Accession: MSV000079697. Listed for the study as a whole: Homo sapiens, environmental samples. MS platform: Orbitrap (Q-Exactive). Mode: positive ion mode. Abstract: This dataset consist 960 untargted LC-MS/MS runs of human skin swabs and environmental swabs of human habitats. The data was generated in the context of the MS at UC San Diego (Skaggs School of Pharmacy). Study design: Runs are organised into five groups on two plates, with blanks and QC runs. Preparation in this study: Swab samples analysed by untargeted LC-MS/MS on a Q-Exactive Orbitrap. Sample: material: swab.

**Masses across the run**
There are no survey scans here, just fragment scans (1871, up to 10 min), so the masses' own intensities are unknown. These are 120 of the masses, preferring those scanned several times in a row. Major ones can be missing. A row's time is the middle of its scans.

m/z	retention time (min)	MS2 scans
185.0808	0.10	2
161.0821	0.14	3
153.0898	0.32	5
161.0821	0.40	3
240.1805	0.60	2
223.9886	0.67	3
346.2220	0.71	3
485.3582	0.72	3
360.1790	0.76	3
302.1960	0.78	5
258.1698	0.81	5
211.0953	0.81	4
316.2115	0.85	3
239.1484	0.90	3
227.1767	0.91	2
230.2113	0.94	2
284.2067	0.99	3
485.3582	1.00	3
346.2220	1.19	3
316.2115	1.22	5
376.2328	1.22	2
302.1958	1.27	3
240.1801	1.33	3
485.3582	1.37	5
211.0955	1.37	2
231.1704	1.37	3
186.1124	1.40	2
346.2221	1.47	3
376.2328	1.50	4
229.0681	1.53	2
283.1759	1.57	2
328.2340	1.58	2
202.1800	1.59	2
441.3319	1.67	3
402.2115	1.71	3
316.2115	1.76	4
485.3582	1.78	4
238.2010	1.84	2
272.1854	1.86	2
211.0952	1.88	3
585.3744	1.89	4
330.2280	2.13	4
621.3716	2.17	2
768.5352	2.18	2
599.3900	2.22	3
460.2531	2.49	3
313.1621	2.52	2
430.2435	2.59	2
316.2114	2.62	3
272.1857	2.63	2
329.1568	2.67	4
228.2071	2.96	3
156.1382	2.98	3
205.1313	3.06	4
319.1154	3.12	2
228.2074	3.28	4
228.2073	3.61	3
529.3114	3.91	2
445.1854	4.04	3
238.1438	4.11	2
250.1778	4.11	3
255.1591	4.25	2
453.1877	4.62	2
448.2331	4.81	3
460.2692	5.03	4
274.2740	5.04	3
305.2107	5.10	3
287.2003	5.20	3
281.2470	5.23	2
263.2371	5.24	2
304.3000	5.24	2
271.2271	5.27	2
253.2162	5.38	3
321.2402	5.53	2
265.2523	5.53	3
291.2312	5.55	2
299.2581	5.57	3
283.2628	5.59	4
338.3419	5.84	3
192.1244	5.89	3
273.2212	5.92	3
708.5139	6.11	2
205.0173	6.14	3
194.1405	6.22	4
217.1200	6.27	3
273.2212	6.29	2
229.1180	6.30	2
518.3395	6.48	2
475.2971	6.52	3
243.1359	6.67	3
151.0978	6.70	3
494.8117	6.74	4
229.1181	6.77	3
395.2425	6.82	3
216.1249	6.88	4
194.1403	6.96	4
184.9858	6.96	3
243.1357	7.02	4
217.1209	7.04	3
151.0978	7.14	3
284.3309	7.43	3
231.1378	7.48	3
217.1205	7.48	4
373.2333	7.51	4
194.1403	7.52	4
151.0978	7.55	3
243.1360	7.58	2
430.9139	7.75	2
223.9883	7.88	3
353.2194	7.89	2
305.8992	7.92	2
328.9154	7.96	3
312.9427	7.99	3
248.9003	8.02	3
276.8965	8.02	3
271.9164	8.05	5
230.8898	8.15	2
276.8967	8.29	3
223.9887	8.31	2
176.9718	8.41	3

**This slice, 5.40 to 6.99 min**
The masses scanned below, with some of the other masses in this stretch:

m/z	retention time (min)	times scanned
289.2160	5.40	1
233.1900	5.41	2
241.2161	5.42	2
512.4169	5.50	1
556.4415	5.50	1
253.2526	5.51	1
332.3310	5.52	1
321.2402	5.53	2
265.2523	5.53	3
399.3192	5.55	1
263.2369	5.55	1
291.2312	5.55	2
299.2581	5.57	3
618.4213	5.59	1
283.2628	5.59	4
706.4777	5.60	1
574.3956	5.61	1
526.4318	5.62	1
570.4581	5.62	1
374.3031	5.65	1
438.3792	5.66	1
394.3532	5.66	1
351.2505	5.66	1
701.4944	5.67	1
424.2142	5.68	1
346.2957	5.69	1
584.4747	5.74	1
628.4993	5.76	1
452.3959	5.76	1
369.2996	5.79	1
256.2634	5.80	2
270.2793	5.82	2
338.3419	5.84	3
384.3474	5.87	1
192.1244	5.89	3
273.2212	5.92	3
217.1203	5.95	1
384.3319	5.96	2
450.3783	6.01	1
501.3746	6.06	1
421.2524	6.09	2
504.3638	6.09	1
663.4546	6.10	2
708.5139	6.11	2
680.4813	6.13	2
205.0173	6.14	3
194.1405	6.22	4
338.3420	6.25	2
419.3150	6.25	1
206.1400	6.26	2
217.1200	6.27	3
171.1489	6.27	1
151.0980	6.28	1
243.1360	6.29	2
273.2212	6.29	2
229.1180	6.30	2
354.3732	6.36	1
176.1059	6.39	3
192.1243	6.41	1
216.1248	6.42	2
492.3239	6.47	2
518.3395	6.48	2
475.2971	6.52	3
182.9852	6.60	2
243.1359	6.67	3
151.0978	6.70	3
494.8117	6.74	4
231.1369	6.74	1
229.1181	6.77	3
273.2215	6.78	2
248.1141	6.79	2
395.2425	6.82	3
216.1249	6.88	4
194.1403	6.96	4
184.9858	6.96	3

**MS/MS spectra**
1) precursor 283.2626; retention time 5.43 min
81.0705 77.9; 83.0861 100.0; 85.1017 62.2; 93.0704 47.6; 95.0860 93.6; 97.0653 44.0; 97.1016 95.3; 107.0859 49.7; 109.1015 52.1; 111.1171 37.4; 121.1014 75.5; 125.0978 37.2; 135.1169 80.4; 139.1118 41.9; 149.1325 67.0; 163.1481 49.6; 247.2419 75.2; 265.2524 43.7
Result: Ion formula C18H35O2+; adduct and structure open.
Assigned peaks:
- m/z 265.2524 C18H33O+ (H2O lost)
- m/z 247.2419 C18H31+ (2 H2O lost)
- m/z 149.1325 C11H17+
- m/z 139.1118 C9H15O+
- m/z 135.1169 C10H15+
- m/z 121.1014 C9H13+
- m/z 111.1171 C8H15+
- m/z 109.1015 C8H13+
- m/z 107.0859 C8H11+
- m/z 97.1016 C7H13+
- m/z 97.0653 C6H9O+
- m/z 95.0860 C7H11+
- m/z 93.0704 C7H9+
- m/z 85.1017 C6H13+
- m/z 83.0861 C6H11+
- m/z 81.0705 C6H9+

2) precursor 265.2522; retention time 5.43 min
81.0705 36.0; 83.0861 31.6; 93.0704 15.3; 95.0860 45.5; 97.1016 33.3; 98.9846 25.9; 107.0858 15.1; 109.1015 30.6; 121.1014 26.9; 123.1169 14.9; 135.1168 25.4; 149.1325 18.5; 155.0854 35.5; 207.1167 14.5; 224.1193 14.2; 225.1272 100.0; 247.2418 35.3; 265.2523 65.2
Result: Ion formula C18H33O+; adduct and structure open.
Assigned peaks:
- m/z 265.2523 C18H33O+ (precursor)
- m/z 247.2418 C18H31+ (H2O lost)
- m/z 149.1325 C11H17+
- m/z 135.1168 C10H15+
- m/z 123.1169 C9H15+
- m/z 121.1014 C9H13+
- m/z 109.1015 C8H13+
- m/z 107.0858 C8H11+
- m/z 97.1016 C7H13+
- m/z 95.0860 C7H11+
- m/z 93.0704 C7H9+
- m/z 83.0861 C6H11+
- m/z 81.0705 C6H9+

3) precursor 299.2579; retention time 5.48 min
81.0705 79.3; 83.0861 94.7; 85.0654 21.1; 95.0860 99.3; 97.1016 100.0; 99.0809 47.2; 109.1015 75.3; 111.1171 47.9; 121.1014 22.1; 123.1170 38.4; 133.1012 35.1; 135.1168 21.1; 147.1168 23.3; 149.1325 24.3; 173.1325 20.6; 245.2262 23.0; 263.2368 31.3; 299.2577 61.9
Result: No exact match. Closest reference: FA 18:2 ([M+H]+ 281.2475), shifted by +18.0106 (+H2O). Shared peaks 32, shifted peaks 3. Ion formula C18H35O3+. Likely change: water added: a hydrated form, or a less dehydrated ion of the same compound. Treat the relationship as a lead only.
Assigned peaks:
- m/z 299.2577 C18H35O3+ (precursor)
- m/z 263.2368 C18H31O+ (2 H2O lost)
- m/z 245.2262 C18H29+ (3 H2O lost)
- m/z 149.1325 C11H17+
- m/z 147.1168 C11H15+
- m/z 135.1168 C10H15+
- m/z 133.1012 C10H13+
- m/z 123.1170 C9H15+
- m/z 121.1014 C9H13+
- m/z 111.1171 C8H15+
- m/z 109.1015 C8H13+
- m/z 99.0809 C6H11O+
- m/z 97.1016 C7H13+
- m/z 95.0860 C7H11+
- m/z 85.0654 C5H9O+
- m/z 83.0861 C6H11+
- m/z 81.0705 C6H9+

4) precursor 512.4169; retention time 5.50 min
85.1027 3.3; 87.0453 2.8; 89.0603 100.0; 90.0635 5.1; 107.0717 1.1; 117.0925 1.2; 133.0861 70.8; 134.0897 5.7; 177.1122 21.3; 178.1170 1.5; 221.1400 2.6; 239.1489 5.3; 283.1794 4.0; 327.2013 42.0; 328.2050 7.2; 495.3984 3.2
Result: Ion C26H58NO8+, likely [M+NH4]+ of C26H54O8; structure open. Class: Organooxygen compounds.
Assigned peaks:
- m/z 327.2013 C14H31O8+
- m/z 239.1489 C10H23O6+
- m/z 177.1122 C8H17O4+
- m/z 133.0861 C6H13O3+
- m/z 89.0603 C4H9O2+

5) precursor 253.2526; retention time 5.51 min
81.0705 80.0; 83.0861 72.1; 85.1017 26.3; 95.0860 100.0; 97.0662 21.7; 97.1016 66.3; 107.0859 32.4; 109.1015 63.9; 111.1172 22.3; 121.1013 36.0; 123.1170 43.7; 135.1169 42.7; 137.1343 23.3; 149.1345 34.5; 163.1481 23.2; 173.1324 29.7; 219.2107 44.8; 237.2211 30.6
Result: Ion formula C17H33O+; adduct and structure open.
Assigned peaks:
- m/z 237.2211 C16H29O+ (CH4 lost)
- m/z 219.2107 C16H27+
- m/z 135.1169 C10H15+
- m/z 123.1170 C9H15+
- m/z 121.1013 C9H13+
- m/z 111.1172 C8H15+
- m/z 109.1015 C8H13+
- m/z 107.0859 C8H11+
- m/z 97.1016 C7H13+
- m/z 95.0860 C7H11+
- m/z 85.1017 C6H13+
- m/z 83.0861 C6H11+
- m/z 81.0705 C6H9+
Possible structures (probability):
- Methyl hexadecanoate, CCCCCCCCCCCCCCCC(=O)OC as [M+H-H2O]+: 0.06
- FA 17:0, CCCCCCCCCCCCCCCCC(=O)O as [M+H-H2O]+: 0.06
- heptadec-10-en-2-one, CCCCCCC=CCCCCCCCC(C)=O as [M+H]+: 0.05
- 4-hydroxyheptadecan-6-one, CCCCCCCCCCCC(=O)CC(O)CCC as [M+H-H2O]+: 0.04
- something else: 0.79

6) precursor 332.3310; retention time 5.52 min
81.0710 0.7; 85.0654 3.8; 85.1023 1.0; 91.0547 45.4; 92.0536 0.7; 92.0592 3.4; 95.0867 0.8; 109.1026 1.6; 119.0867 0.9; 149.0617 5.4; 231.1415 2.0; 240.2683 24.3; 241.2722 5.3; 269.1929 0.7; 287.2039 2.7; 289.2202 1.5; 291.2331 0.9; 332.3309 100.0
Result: Ion formula C23H42N+; adduct and structure open. Class: Benzene and substituted derivatives.
Assigned peaks:
- m/z 332.3309 C23H42N+ (precursor)
- m/z 240.2683 C16H34N+ (C7H8 lost)
- m/z 91.0547 C7H7+

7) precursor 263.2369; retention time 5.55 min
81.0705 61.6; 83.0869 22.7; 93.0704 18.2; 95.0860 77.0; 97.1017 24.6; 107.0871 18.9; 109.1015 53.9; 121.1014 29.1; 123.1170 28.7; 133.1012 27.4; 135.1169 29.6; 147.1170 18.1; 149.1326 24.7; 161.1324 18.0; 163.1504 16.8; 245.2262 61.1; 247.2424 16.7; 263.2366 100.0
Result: Ion formula C18H31O+; adduct and structure open. Class: Fatty Acyls.
Assigned peaks:
- m/z 263.2366 C18H31O+ (precursor)
- m/z 245.2262 C18H29+ (H2O lost)
- m/z 161.1324 C12H17+
- m/z 149.1326 C11H17+
- m/z 147.1170 C11H15+
- m/z 135.1169 C10H15+
- m/z 133.1012 C10H13+
- m/z 123.1170 C9H15+
- m/z 121.1014 C9H13+
- m/z 109.1015 C8H13+
- m/z 97.1017 C7H13+
- m/z 95.0860 C7H11+
- m/z 93.0704 C7H9+
- m/z 81.0705 C6H9+

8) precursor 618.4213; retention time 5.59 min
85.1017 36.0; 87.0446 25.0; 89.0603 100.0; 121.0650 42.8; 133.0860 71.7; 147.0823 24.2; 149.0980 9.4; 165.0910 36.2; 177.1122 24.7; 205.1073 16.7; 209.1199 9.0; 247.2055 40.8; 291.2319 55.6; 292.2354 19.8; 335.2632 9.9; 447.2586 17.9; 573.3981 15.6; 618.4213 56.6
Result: Ion C32H60NO10+, likely [M+NH4]+ of C32H56O10; structure open.
Assigned peaks:
- m/z 618.4213 C32H60NO10+ (precursor)
- m/z 447.2586 C22H39O9+
- m/z 291.2319 C19H31O2+
- m/z 247.2055 C17H27O+
- m/z 205.1073 C9H17O5+
- m/z 177.1122 C8H17O4+
- m/z 165.0910 C10H13O2+
- m/z 133.0860 C6H13O3+
- m/z 121.0650 C8H9O+
- m/z 89.0603 C4H9O2+
- m/z 87.0446 C4H7O2+
- m/z 85.1017 C6H13+

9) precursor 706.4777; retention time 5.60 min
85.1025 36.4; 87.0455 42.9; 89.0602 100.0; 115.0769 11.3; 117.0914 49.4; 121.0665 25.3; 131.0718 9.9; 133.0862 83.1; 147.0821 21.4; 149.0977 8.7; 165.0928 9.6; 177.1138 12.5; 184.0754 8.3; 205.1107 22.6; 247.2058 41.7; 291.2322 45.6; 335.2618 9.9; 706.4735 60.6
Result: Ion formula C36H68NO12+; adduct and structure open.
Assigned peaks:
- m/z 706.4735 C36H68NO12+ (precursor)
- m/z 291.2322 C19H31O2+
- m/z 247.2058 C17H27O+
- m/z 205.1107 C12H15NO2+•
- m/z 184.0754 C12H10NO+
- m/z 133.0862 C6H13O3+
- m/z 117.0914 C6H13O2+
- m/z 89.0602 C4H9O2+

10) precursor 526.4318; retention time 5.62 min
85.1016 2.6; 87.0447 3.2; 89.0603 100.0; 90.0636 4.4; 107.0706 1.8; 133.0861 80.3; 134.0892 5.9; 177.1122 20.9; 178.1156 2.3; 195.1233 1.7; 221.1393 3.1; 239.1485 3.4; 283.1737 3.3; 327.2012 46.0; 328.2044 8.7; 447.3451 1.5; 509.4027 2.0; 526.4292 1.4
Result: Ion C27H60NO8+, likely [M+NH4]+ of C27H56O8; structure open. Class: Organooxygen compounds.
Assigned peaks:
- m/z 526.4292 C27H60NO8+ (precursor)
- m/z 327.2012 C14H31O8+
Possible structures for C27H56O8 [M+NH4]+ (probability):
- CCCCCCCCCCCCCOCCOCCOCCOCCOCCOCCOCCO: 0.19
- CCCCCCCCCCCC(C)OCCOCCOCCOCCOCCOCCOCCO (in silico): 0.10
- something else: 0.71

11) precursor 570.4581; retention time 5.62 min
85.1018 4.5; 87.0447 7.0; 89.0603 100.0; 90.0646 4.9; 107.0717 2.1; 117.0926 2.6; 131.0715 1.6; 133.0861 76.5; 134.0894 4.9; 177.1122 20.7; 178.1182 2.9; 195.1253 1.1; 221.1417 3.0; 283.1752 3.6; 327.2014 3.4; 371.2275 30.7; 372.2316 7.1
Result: Ion C29H64NO9+, likely [M+NH4]+ of C29H60O9; structure open. Class: Organooxygen compounds.
Assigned peaks:
- m/z 371.2275 C16H35O9+
- m/z 177.1122 C8H17O4+
- m/z 133.0861 C6H13O3+
- m/z 89.0603 C4H9O2+
- m/z 87.0447 C4H7O2+
- m/z 85.1018 C6H13+
Possible structures for C29H60O9 [M+NH4]+ (probability):
- CCCCCCCCCCCC(C)OCCOCCOCCOCCOCCOCCOCCOCCO: 0.26
- CCCCCCCCCCCCCOCCOCCOCCOCCOCCOCCOCCOCCO: 0.14
- CCCCCCCCCCC(CC)OCCOCCOCCOCCOCCOCCOCCOCCO (in silico): 0.04
- CCCCCCC(CCCCCC)OCCOCCOCCOCCOCCOCCOCCOCCO (in silico): 0.03
- something else: 0.53

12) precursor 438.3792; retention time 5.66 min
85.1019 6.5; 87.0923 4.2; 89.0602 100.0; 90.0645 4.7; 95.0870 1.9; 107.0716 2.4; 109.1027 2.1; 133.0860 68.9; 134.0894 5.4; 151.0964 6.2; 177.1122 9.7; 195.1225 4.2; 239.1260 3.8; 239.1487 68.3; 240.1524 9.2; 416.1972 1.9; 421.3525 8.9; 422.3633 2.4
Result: Ion C23H52NO6+, likely [M+NH4]+ of C23H48O6; structure open. Class: Organooxygen compounds.
Assigned peaks:
- m/z 421.3525 C23H49O6+ (NH3 lost)
- m/z 239.1487 C10H23O6+
- m/z 195.1225 C8H19O5+
- m/z 151.0964 C6H15O4+
- m/z 85.1019 C6H13+
Possible structures for C23H48O6 [M+NH4]+ (probability):
- 2-[2-[2-[2-(2-tridecoxyethoxy)ethoxy]ethoxy]ethoxy]ethanol, CCCCCCCCCCCCCOCCOCCOCCOCCOCCO: 0.22
- CCCCCCCCCCCC(C)OCCOCCOCCOCCOCCO (in silico): 0.05
- something else: 0.73

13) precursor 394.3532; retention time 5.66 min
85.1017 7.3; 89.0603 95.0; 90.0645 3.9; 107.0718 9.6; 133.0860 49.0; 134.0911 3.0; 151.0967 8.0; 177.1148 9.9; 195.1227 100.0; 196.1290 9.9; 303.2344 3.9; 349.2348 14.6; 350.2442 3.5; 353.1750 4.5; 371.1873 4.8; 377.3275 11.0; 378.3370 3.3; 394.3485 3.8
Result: Ion C21H48NO5+, likely [M+NH4]+ of C21H44O5; structure open. Class: Organooxygen compounds.
Assigned peaks:
- m/z 377.3275 C21H45O5+ (NH3 lost)
- m/z 195.1227 C8H19O5+
- m/z 151.0967 C6H15O4+
- m/z 85.1017 C6H13+
Possible structures for C21H44O5 [M+NH4]+ (probability):
- 2-[2-[2-(2-tridecoxyethoxy)ethoxy]ethoxy]ethanol, CCCCCCCCCCCCCOCCOCCOCCOCCO: 0.13
- 2-[2-[2-(2-tridecan-7-yloxyethoxy)ethoxy]ethoxy]ethanol, CCCCCCC(CCCCCC)OCCOCCOCCOCCO: 0.06
- CCCCCCCCCCCC(C)OCCOCCOCCOCCO (in silico): 0.04
- something else: 0.77

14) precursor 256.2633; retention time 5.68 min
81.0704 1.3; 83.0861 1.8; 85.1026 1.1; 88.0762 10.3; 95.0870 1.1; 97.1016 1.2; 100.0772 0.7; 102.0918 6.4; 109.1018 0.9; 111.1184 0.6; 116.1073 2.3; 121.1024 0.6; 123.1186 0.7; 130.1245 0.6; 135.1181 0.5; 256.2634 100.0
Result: Ion formula C16H34NO+; adduct and structure open. Class: Fatty Acyls.
Assigned peaks:
- m/z 256.2634 C16H34NO+ (precursor)
- m/z 135.1181 C10H15+
- m/z 121.1024 C9H13+
- m/z 116.1073 C6H14NO+
- m/z 109.1018 C8H13+
- m/z 102.0918 C5H12NO+
- m/z 97.1016 C7H13+
- m/z 88.0762 C4H10NO+
- m/z 83.0861 C6H11+
- m/z 81.0704 C6H9+

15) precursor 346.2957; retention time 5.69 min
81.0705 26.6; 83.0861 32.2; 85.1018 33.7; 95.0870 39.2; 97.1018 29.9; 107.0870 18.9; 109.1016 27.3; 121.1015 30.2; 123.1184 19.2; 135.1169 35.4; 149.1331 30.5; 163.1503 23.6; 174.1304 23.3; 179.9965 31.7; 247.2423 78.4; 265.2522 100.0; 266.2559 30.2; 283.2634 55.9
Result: Ion formula C19H40NO4+; adduct and structure open. Class: Fatty Acyls.
Assigned peaks:
- m/z 283.2634 C18H35O2+ (CH5NO2 lost)
- m/z 265.2522 C18H33O+
- m/z 247.2423 C18H31+
- m/z 149.1331 C11H17+
- m/z 135.1169 C10H15+
- m/z 121.1015 C9H13+
- m/z 109.1016 C8H13+
- m/z 97.1018 C7H13+
- m/z 85.1018 C6H13+
- m/z 83.0861 C6H11+
- m/z 81.0705 C6H9+

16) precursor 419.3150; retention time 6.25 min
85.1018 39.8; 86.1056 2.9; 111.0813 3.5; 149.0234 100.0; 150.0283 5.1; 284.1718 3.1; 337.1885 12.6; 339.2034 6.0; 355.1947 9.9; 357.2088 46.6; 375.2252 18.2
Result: Tentatively Diisononyl phthalate, CC(C)CCCCCCOC(=O)c1ccccc1C(=O)OCCCCCCC(C)C or a related isomer (C26H42O4, [M+H]+). Class: Benzene and substituted derivatives.
Assigned peaks:
- m/z 149.0234 C8H5O3+
- m/z 85.1018 C6H13+

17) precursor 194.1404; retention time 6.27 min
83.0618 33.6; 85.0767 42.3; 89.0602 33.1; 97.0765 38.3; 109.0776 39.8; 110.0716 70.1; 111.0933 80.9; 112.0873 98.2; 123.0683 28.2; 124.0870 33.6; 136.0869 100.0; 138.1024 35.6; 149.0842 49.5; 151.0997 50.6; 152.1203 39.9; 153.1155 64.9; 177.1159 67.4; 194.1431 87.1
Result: Low-mass fragments fit 138.1024 C7H12N3+, 136.0869 C7H10N3+, 124.0870 C6H10N3+, 112.0873 C5H10N3+, 110.0716 C5H8N3+, 97.0765 C5H9N2+, 89.0602 C4H9O2+, 85.0767 C4H9N2+. Commonly read as 110.0716 (histidine immonium), 89.0602 (polyethylene glycol unit), though other structures fit.

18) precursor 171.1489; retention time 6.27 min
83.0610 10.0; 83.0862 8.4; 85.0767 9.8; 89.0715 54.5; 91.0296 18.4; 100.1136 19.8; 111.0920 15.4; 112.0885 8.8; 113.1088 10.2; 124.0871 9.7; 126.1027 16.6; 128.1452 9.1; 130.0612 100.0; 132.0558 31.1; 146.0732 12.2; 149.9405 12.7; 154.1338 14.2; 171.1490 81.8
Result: Best ion formula, uncertain: C9H19N2O+. The call may need more than this one scan. Some main peaks are unassigned, so the spectrum may be mixed.

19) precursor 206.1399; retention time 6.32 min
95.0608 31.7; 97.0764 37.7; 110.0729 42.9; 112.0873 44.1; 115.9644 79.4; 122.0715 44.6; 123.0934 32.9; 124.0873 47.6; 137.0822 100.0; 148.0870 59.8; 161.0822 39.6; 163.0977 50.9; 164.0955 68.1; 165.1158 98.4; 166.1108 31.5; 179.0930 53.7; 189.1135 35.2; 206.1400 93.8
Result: Best ion formula, uncertain: C10H16N5+.

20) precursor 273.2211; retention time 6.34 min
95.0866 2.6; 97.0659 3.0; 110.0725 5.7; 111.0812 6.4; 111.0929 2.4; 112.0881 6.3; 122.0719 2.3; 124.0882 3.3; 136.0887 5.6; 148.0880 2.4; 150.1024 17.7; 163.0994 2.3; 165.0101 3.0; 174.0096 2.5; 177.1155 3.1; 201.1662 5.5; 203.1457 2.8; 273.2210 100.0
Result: Best ion formula, uncertain: C19H29O+. This scan alone may not settle the call.

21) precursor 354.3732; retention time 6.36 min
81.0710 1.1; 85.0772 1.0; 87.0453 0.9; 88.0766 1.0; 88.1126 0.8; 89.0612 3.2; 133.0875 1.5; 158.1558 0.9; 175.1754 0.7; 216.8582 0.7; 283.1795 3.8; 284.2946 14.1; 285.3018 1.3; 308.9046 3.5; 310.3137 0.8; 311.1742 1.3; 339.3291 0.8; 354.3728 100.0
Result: Ion C23H48NO+, likely [M+H]+ of C23H47NO; structure open. Class: Fatty Acyls.
Assigned peaks:
- m/z 354.3728 C23H48NO+ (precursor)
- m/z 284.2946 C18H38NO+ (C5H10 lost)
- m/z 88.1126 C5H14N+
- m/z 88.0766 C4H10NO+
- m/z 81.0710 C6H9+
Possible structures for C23H47NO [M+H]+ (probability):
- N-(3-methylbutyl)octadecanamide, CCCCCCCCCCCCCCCCCC(=O)NCCC(C)C: 0.07
- amylamine-C18:0, CCCCCCCCCCCCCCCCCC(=O)NCCCCC: 0.05
- CCCCCCCCCCCCCCCCCC(=O)NCC(C)CC (in silico): 0.04
- something else: 0.84

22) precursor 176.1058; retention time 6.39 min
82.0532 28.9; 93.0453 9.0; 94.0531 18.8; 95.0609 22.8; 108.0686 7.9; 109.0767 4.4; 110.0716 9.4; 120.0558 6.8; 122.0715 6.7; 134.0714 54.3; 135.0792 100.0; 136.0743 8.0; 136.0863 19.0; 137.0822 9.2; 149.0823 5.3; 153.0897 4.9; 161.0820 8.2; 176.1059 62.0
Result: Low-mass fragments fit 134.0714 C7H8N3+, 122.0715 C6H8N3+, 120.0558 C6H6N3+, 110.0716 C5H8N3+.

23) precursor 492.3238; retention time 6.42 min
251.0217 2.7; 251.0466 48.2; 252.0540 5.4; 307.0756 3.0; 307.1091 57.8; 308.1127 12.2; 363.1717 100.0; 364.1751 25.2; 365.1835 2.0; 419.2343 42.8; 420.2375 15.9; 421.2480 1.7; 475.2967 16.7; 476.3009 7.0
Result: [M+NH4]+ of C28H43O4P; best candidate, uncertain: bis(2,4-ditert-butylphenyl) hydrogen phosphate, CC(C)(C)c1ccc(OP(=O)(O)Oc2ccc(C(C)(C)C)cc2C(C)(C)C)c(C(C)(C)C)c1. Class: Organic phosphoric acids and derivatives.
Assigned peaks:
- m/z 475.2967 C28H44O4P+ (NH3 lost)
- m/z 419.2343 C24H36O4P+ (C4H11N lost)
- m/z 363.1717 C20H28O4P+
- m/z 307.1091 C16H20O4P+
- m/z 251.0466 C12H12O4P+
Possible structures for C28H43O4P [M+NH4]+ (probability):
- bis(2,4-ditert-butylphenyl) hydrogen phosphate, CC(C)(C)c1ccc(OP(=O)(O)Oc2ccc(C(C)(C)C)cc2C(C)(C)C)c(C(C)(C)C)c1: 0.64
- bis(2,6-ditert-butylphenyl) hydrogen phosphate, CC(C)(C)c1cccc(C(C)(C)C)c1OP(=O)(O)Oc1c(C(C)(C)C)cccc1C(C)(C)C: 0.04
- bis(3,5-ditert-butylphenyl) hydrogen phosphate, CC(C)(C)c1cc(OP(=O)(O)Oc2cc(C(C)(C)C)cc(C(C)(C)C)c2)cc(C(C)(C)C)c1: 0.03
- something else: 0.29

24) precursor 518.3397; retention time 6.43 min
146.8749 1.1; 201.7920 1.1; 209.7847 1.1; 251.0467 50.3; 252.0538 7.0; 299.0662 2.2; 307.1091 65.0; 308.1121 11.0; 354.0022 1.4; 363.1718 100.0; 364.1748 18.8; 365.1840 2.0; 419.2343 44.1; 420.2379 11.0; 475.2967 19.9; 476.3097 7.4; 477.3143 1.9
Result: Best ion formula, uncertain: C30H49NO4P+.
Assigned peaks:
- m/z 475.2967 C28H44O4P+ (C2H5N lost)
- m/z 419.2343 C24H36O4P+ (C6H13N lost)
- m/z 363.1718 C20H28O4P+
- m/z 307.1091 C16H20O4P+
- m/z 251.0467 C12H12O4P+

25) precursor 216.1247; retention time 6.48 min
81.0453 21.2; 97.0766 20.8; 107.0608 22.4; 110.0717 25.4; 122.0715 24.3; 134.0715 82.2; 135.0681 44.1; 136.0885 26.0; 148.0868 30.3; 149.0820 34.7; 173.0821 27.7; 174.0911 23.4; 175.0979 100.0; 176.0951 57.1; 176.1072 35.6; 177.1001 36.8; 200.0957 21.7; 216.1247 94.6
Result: Best ion formula, uncertain: C11H14N5+. The call may need more than this one scan.
Assigned peaks:
- m/z 216.1247 C11H14N5+ (precursor)
- m/z 175.0979 C9H11N4+ (C2H3N lost)
- m/z 174.0911 C9H10N4+•
- m/z 173.0821 C9H9N4+ (C2H5N lost)
- m/z 149.0820 C7H9N4+ (C4H5N lost)
- m/z 148.0868 C8H10N3+ (C3H4N2 lost)
- m/z 134.0715 C7H8N3+ (C4H6N2 lost)
- m/z 122.0715 C6H8N3+ (C5H6N2 lost)
- m/z 110.0717 C5H8N3+
- m/z 107.0608 C6H7N2+
- m/z 97.0766 C5H9N2+
- m/z 81.0453 C4H5N2+

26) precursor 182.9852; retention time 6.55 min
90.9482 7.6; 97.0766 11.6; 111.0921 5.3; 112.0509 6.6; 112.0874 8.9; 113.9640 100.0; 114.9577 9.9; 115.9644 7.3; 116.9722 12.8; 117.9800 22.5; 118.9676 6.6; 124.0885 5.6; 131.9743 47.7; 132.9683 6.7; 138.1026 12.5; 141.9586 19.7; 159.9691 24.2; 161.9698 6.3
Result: Likely inorganic or metal-containing ion.

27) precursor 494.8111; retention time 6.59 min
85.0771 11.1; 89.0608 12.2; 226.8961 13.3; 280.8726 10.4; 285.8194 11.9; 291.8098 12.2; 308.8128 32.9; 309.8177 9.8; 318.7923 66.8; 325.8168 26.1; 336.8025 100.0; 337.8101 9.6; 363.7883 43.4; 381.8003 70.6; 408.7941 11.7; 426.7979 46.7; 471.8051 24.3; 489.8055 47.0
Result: Likely inorganic or metal-containing ion.

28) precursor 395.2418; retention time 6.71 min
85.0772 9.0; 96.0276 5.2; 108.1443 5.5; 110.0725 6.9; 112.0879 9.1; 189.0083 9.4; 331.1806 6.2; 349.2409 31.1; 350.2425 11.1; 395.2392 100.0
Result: Best ion formula, uncertain: C20H36NaO6+. This scan alone may not settle the call.

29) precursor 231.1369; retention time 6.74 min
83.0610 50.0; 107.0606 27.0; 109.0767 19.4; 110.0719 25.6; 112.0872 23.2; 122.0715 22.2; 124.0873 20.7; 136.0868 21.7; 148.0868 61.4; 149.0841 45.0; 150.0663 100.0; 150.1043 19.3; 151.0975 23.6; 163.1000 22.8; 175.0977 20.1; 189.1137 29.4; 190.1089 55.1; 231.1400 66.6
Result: Low-mass fragments fit 148.0868 C8H10N3+, 136.0868 C7H10N3+, 124.0873 C6H10N3+, 122.0715 C6H8N3+, 112.0872 C5H10N3+, 109.0767 C6H9N2+, 83.0610 C4H7N2+.

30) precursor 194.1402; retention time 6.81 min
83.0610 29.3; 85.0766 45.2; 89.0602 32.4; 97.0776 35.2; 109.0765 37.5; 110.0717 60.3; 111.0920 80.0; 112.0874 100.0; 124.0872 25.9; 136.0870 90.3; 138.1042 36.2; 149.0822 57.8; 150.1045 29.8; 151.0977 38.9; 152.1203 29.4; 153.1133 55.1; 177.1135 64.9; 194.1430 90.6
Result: Losses from the precursor: NH3 to 177.1135, C2H7N to 149.0822. Tentative formulas, best first: C9H16N5+ 0.89. Top candidate: [M+H]+ of C9H15N5. If C9H16N5+: peaks explained: 153.1133 C7H13N4+, 151.0977 C7H11N4+, 149.0822 C7H9N4+, 136.0870 C7H10N3+, 124.0872 C6H10N3+, 112.0874 C5H10N3+, 111.0920 C6H11N2+, 110.0717 C5H8N3+, 109.0765 C6H9N2+, 85.0766 C4H9N2+, 83.0610 C4H7N2+.

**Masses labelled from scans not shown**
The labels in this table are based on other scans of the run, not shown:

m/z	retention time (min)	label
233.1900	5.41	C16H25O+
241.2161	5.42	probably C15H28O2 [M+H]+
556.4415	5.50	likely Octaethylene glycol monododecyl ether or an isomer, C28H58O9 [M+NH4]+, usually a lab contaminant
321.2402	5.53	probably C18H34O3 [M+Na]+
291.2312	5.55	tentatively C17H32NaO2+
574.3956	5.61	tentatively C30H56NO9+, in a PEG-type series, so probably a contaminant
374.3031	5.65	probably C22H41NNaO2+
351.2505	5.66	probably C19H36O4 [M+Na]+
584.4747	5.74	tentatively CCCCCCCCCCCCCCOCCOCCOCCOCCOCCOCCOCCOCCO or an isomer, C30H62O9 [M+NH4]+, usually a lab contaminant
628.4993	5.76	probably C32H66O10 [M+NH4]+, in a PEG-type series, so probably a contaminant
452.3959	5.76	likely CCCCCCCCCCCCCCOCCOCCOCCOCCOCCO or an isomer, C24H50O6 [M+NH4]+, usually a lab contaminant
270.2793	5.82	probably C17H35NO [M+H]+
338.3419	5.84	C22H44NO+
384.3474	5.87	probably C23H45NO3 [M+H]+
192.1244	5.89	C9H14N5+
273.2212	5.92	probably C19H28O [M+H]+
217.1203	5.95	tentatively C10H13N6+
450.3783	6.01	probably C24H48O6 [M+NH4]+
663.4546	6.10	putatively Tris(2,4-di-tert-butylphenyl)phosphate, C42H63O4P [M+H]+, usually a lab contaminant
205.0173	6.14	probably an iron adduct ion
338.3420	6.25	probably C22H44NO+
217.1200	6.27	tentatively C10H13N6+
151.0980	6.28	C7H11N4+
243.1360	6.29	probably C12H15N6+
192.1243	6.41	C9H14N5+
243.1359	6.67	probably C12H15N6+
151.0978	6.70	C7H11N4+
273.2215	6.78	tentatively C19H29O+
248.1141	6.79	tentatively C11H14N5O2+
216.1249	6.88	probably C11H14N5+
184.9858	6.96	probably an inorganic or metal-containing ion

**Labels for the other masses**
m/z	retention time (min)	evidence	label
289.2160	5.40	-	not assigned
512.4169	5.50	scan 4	probably C26H54O8 [M+NH4]+, in a PEG-type series, so probably a contaminant
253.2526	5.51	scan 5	C17H33O+
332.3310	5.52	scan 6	C23H42N+
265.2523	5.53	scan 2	C18H33O+
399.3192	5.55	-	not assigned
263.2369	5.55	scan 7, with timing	probably [M+H-2H2O]+ of the molecule that gives 321.2402 (C18H34O3)
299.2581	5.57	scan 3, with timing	probably [M+H]+ of the molecule that gives 321.2402 (C18H34O3)
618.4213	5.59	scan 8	probably C32H56O10 [M+NH4]+, in a PEG-type series, so probably a contaminant
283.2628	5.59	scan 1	C18H35O2+
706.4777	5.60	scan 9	C36H68NO12+
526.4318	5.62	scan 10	probably C27H56O8 [M+NH4]+, in a PEG-type series, so probably a contaminant
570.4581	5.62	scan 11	probably C29H60O9 [M+NH4]+, in a PEG-type series, so probably a contaminant
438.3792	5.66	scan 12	probably C23H48O6 [M+NH4]+, in a PEG-type series, so probably a contaminant
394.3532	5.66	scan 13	probably C21H44O5 [M+NH4]+, in a PEG-type series, so probably a contaminant
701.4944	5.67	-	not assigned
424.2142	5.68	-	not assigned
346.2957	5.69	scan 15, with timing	probably [M+NH4]+ of the molecule that gives 351.2505 (C19H36O4)
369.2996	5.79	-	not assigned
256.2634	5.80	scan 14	C16H34NO+
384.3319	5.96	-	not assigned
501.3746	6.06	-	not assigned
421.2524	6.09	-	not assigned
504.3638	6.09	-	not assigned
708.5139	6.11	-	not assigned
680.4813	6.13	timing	probably [M+NH4]+ of the molecule that gives 663.4546 (putatively Tris(2,4-di-tert-butylphenyl)phosphate), usually a lab contaminant
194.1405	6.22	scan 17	not assigned
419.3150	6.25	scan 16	tentatively Diisononyl phthalate or an isomer, C26H42O4 [M+H]+, usually a lab contaminant
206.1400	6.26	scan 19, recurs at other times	tentatively C10H16N5+ (perhaps background, or a peak's tail)
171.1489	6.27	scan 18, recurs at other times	tentatively C9H19N2O+ (the spectrum may be mixed) (perhaps background, or a peak's tail)
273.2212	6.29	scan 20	tentatively C19H29O+
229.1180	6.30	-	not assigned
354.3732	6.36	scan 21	probably C23H47NO [M+H]+
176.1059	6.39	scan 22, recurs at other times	not assigned (perhaps background, or a peak's tail)
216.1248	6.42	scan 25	tentatively C11H14N5+
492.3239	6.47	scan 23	tentatively bis(2,4-ditert-butylphenyl) hydrogen phosphate, C28H43O4P [M+NH4]+, usually a lab contaminant
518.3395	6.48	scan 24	tentatively C30H49NO4P+
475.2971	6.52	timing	probably [M+H]+ of the molecule that gives 492.3239 (C28H43O4P), usually a lab contaminant
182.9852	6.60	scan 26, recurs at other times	probably an inorganic or metal-containing ion (perhaps background, or a peak's tail)
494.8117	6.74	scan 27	probably an inorganic or metal-containing ion
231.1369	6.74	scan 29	not assigned
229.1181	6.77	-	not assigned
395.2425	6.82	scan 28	tentatively C20H36NaO6+
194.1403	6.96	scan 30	not assigned

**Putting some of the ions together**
- At 5.53 min, 3 masses probably come from one molecule, C18H34O3: 321.2402 [M+Na]+, 299.2581 [M+H]+ and 263.2369 [M+H-2H2O]+.
- At 5.66 min, 2 masses probably come from one molecule, C19H36O4: 351.2505 [M+Na]+ and 346.2957 [M+NH4]+.
- At 6.10 min, 2 masses probably come from one molecule, putatively Tris(2,4-di-tert-butylphenyl)phosphate (C42H63O4P), usually a lab contaminant: 663.4546 [M+H]+ and 680.4813 [M+NH4]+.
- At 6.47 min, 2 masses probably come from one molecule, tentatively bis(2,4-ditert-butylphenyl) hydrogen phosphate (C28H43O4P), usually a lab contaminant: 492.3239 [M+NH4]+ and 475.2971 [M+H]+.